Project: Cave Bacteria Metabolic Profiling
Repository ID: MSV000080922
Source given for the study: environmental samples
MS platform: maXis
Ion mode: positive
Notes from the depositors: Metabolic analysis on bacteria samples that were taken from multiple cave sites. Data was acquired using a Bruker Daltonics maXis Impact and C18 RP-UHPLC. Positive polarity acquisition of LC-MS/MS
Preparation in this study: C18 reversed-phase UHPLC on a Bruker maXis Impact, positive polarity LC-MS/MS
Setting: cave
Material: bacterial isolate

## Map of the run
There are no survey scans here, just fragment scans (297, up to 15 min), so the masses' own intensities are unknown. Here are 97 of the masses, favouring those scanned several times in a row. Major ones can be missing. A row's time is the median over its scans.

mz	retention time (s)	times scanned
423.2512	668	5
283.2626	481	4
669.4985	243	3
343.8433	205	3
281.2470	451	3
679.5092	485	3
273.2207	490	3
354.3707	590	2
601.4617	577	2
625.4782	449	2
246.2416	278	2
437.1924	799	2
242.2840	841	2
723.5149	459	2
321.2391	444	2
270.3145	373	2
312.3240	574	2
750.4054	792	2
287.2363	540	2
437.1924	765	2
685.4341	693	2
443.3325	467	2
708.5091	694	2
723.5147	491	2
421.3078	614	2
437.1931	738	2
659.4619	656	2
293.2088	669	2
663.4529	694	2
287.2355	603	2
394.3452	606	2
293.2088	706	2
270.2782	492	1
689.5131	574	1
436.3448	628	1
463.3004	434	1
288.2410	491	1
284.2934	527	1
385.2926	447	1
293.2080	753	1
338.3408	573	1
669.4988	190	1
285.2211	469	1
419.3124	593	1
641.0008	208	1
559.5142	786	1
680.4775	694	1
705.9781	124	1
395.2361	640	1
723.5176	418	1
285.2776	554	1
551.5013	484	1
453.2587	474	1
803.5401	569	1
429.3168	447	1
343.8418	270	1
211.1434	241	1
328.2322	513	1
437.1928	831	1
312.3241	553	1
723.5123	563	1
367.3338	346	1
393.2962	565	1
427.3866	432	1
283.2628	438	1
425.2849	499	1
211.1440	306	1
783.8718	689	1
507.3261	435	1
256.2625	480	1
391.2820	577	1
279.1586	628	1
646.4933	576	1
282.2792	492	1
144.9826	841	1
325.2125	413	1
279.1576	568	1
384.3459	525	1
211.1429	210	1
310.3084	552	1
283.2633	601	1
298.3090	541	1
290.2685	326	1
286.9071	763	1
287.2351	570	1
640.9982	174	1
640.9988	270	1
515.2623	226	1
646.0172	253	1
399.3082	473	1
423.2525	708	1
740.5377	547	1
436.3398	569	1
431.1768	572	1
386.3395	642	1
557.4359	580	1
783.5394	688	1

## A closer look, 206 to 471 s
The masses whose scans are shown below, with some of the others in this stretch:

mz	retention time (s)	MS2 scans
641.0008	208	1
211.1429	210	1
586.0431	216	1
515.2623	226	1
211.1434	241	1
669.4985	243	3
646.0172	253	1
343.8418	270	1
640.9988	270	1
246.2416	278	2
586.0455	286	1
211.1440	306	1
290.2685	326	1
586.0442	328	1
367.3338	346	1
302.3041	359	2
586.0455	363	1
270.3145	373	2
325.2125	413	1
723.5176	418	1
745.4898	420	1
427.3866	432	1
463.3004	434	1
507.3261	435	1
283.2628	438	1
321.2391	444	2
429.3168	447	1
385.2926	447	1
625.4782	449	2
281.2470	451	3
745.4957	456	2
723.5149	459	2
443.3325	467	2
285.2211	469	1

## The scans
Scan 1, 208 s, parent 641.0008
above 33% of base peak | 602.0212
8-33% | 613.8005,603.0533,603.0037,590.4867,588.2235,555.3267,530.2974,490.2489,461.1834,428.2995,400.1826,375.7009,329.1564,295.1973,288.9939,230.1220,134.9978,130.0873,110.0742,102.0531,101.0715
Low-mass fragments fit 102.0531 C4H8NO2+, 101.0715 C4H9N2O+.

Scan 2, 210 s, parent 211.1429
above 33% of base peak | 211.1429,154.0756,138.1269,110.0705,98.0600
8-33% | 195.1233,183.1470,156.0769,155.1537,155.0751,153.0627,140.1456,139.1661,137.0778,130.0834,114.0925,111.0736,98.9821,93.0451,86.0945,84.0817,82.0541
[M+H]+ of C11H18N2O2; a weak lead is Cyclo(proline-leucine), CC(C)CC1NC(=O)C2CCCN2C1=O or something close to it. Much of the strong signal is not assigned to this ion.

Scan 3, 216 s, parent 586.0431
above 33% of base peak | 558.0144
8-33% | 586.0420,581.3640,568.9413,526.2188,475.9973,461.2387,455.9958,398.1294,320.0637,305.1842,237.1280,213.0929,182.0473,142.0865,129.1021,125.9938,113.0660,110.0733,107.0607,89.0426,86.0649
Precursor loses C2H4 to 558.0144.

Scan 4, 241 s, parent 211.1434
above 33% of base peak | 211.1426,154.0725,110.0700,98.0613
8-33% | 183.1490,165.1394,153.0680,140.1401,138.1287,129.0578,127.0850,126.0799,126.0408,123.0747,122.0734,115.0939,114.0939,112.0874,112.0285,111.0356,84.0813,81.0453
[M+H]+ of C11H18N2O2; a weak lead is Cyclo(proline-leucine), CC(C)CC1NC(=O)C2CCCN2C1=O or something close to it. Estimated probability 0.58.
Peak assignments:
- 211.1426 C11H19N2O2+ precursor
- 183.1490 C10H19N2O+
- 165.1394 C10H17N2+
- 138.1287 C9H16N+
- 127.0850 C6H11N2O+
- 98.0613 C5H8NO+
- 84.0813 C5H10N+
- 81.0453 C4H5N2+

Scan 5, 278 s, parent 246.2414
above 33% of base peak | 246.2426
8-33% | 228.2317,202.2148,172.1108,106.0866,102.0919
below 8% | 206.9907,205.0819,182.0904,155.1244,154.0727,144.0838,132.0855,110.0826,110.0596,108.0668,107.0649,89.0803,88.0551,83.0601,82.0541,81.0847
Best ion formula, uncertain: C14H32NO2+.

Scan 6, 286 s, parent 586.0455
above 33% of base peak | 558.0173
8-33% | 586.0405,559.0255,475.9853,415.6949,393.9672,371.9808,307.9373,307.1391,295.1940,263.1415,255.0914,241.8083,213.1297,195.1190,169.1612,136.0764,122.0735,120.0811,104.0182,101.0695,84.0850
Precursor loses C2H4 to 558.0173. Low-mass fragments fit 101.0695 C4H9N2O+.

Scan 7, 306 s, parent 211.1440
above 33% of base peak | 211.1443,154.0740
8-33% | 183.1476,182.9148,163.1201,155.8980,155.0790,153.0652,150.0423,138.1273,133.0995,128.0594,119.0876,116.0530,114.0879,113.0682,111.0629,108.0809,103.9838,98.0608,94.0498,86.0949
[M+H]+ of C11H18N2O2; a weak lead is Cyclo(proline-leucine), CC(C)CC1NC(=O)C2CCCN2C1=O or something close to it. Estimated probability 0.58.
Peak assignments:
- 211.1443 C11H19N2O2+ precursor
- 183.1476 C10H19N2O+
- 153.0652 C7H9N2O2+
- 138.1273 C9H16N+
- 133.0995 C10H13+
- 108.0809 C7H10N+
- 98.0608 C5H8NO+
- 86.0949 C5H12N+

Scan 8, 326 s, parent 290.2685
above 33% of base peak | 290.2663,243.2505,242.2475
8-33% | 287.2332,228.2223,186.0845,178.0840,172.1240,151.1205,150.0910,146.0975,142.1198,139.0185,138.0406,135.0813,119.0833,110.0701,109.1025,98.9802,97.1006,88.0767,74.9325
Best ion formula, uncertain: C16H36NO3+.

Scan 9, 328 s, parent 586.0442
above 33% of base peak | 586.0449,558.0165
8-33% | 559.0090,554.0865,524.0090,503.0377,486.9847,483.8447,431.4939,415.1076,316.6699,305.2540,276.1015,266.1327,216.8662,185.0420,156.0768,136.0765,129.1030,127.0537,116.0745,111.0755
Precursor loses C2H4 to 558.0165. Formula candidates: C15H23N3NaO16P2+ 0.46.

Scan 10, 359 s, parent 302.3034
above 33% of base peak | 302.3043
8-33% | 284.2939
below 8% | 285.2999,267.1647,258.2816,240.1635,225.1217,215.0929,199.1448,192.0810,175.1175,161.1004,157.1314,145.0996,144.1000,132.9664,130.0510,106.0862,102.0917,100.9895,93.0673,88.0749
Best ion formula, uncertain: C18H40NO2+. Estimated probability 0.81.
Peak assignments:
- 302.3043 C18H40NO2+ precursor
- 284.2939 C18H38NO+
- 258.2816 C16H36NO+
- 106.0862 C4H12NO2+
- 102.0917 C5H12NO+
- 88.0749 C4H10NO+

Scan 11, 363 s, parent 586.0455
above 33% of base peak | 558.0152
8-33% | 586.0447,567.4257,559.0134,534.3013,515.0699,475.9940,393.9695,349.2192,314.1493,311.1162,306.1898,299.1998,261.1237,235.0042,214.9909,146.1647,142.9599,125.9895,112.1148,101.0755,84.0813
Precursor loses C2H4 to 558.0152. Low-mass fragments fit 146.1647 C7H20N3+, 84.0813 C5H10N+.

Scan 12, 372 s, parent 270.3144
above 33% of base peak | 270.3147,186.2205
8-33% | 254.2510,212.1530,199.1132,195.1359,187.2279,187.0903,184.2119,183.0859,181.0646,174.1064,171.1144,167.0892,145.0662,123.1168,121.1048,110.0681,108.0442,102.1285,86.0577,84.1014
Best ion formula, uncertain: C18H40N+.

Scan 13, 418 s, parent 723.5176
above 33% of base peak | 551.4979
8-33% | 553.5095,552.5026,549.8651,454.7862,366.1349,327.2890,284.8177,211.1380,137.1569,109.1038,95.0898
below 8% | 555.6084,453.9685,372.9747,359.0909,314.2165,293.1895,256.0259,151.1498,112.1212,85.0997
C38H76O10P+; most likely C38H75O10P as [M+H]+. No structure assigned. Estimated probability 0.80. Likely class: Glycerophospholipids.
Peak assignments:
- 327.2890 C20H39O3+
- 151.1498 C11H19+
- 85.0997 C6H13+

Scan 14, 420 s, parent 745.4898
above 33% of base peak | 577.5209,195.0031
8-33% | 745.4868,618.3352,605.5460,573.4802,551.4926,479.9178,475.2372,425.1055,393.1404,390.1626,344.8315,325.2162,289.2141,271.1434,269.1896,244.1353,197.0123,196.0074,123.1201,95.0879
Best ion formula, uncertain: C38H75NaO10P+. This ion alone may not settle the call. Estimated probability 0.63.
Peak assignments:
- 195.0031 C3H9NaO6P+

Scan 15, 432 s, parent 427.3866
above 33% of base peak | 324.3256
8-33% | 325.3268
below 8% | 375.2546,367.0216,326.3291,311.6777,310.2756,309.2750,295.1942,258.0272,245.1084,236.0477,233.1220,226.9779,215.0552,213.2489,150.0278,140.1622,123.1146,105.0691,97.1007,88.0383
Best ion formula, uncertain: C25H51N2O3+. Estimated probability 0.70.
Peak assignments:
- 324.3256 C21H42NO+
- 105.0691 C8H9+
- 88.0383 C3H6NO2+
Ranked candidates for C25H50N2O3 [M+H]+:
- carboxymethyl-dimethyl-[3-(octadecanoylamino)propyl]azanium, CCCCCCCCCCCCCCCCCC(=O)NCCC[N+](C)(C)CC(=O)[O-]: 0.38
- CC(C)CCCCCCCCCCCCCCC(=O)NCCC[N+](C)(C)CC(=O)[O-]: 0.06
- none of these: 0.56

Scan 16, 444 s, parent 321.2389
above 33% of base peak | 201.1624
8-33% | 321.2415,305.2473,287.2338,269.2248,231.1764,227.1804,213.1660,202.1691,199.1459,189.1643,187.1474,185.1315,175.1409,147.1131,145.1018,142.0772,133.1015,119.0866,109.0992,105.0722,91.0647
Best ion formula, uncertain: C20H33O3+. A better scan would help confirm this.

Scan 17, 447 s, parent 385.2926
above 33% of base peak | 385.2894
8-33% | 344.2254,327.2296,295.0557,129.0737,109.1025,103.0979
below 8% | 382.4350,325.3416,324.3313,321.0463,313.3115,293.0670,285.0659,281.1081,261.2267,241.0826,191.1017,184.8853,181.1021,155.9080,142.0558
Low-mass fragments fit 109.1025 C8H13+, 103.0979 C3H11N4+.

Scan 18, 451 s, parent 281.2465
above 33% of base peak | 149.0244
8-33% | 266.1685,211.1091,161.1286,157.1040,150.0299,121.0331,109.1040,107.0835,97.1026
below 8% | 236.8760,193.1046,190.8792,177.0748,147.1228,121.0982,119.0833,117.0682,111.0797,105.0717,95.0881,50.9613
Best ion formula, uncertain: C18H33O2+. A better scan would help confirm this. Much of the strong signal is not assigned to this ion.

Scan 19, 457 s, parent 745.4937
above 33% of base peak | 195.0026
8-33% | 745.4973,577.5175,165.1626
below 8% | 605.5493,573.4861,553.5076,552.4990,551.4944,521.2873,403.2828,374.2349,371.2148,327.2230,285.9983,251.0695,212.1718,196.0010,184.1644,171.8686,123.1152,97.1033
Best ion formula, uncertain: C38H75NaO10P+.
Peak assignments:
- 745.4973 C38H75NaO10P+ precursor
- 605.5493 C37H74NaO4+
- 195.0026 C3H9NaO6P+

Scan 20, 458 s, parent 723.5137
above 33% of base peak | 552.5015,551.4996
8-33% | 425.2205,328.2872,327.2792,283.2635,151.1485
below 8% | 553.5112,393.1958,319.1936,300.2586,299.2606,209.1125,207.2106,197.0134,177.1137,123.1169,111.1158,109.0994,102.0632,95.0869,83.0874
Best ion formula, uncertain: C38H76O10P+. Estimated probability 0.56.
Peak assignments:
- 319.1936 C19H27O4+
- 299.2606 C18H35O3+
- 283.2635 C18H35O2+
- 207.2106 C15H27+
- 151.1485 C11H19+
- 123.1169 C9H15+
- 111.1158 C8H15+
- 109.0994 C8H13+
- 95.0869 C7H11+
- 83.0874 C6H11+

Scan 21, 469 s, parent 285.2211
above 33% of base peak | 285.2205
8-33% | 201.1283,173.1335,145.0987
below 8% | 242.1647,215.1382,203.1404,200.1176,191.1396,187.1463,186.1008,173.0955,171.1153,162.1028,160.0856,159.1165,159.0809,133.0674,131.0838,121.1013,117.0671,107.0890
Best ion formula, uncertain: C20H29O+.

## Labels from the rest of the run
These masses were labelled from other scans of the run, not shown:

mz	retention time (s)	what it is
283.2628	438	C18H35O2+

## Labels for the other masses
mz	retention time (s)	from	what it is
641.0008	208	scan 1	unknown
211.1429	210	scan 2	tentatively Cyclo(proline-leucine) or an isomer, C11H18N2O2 [M+H]+ (the spectrum may be mixed)
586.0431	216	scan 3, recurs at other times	unknown (perhaps background, or a peak's tail)
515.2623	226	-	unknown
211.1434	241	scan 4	tentatively Cyclo(proline-leucine) or an isomer, C11H18N2O2 [M+H]+
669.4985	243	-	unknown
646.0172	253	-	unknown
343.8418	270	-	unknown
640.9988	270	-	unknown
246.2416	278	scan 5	tentatively C14H32NO2+
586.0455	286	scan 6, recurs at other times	unknown (perhaps background, or a peak's tail)
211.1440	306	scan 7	tentatively Cyclo(proline-leucine) or an isomer, C11H18N2O2 [M+H]+
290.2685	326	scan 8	tentatively C16H36NO3+
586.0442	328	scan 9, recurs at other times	unknown (perhaps background, or a peak's tail)
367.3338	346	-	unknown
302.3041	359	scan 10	tentatively C18H40NO2+
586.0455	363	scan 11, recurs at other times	unknown (perhaps background, or a peak's tail)
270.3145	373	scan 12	tentatively C18H40N+
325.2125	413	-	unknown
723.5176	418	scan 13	probably C38H75O10P [M+H]+
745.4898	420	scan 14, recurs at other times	tentatively C38H75NaO10P+ (perhaps background, or a peak's tail)
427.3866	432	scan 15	tentatively C25H51N2O3+
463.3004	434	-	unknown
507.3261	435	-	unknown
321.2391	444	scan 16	tentatively C20H33O3+
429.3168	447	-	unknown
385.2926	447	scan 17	unknown
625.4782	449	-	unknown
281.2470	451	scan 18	tentatively C18H33O2+ (the spectrum may be mixed)
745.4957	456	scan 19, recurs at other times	tentatively C38H75NaO10P+ (perhaps background, or a peak's tail)
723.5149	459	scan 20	tentatively C38H76O10P+
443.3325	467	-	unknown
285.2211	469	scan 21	tentatively C20H29O+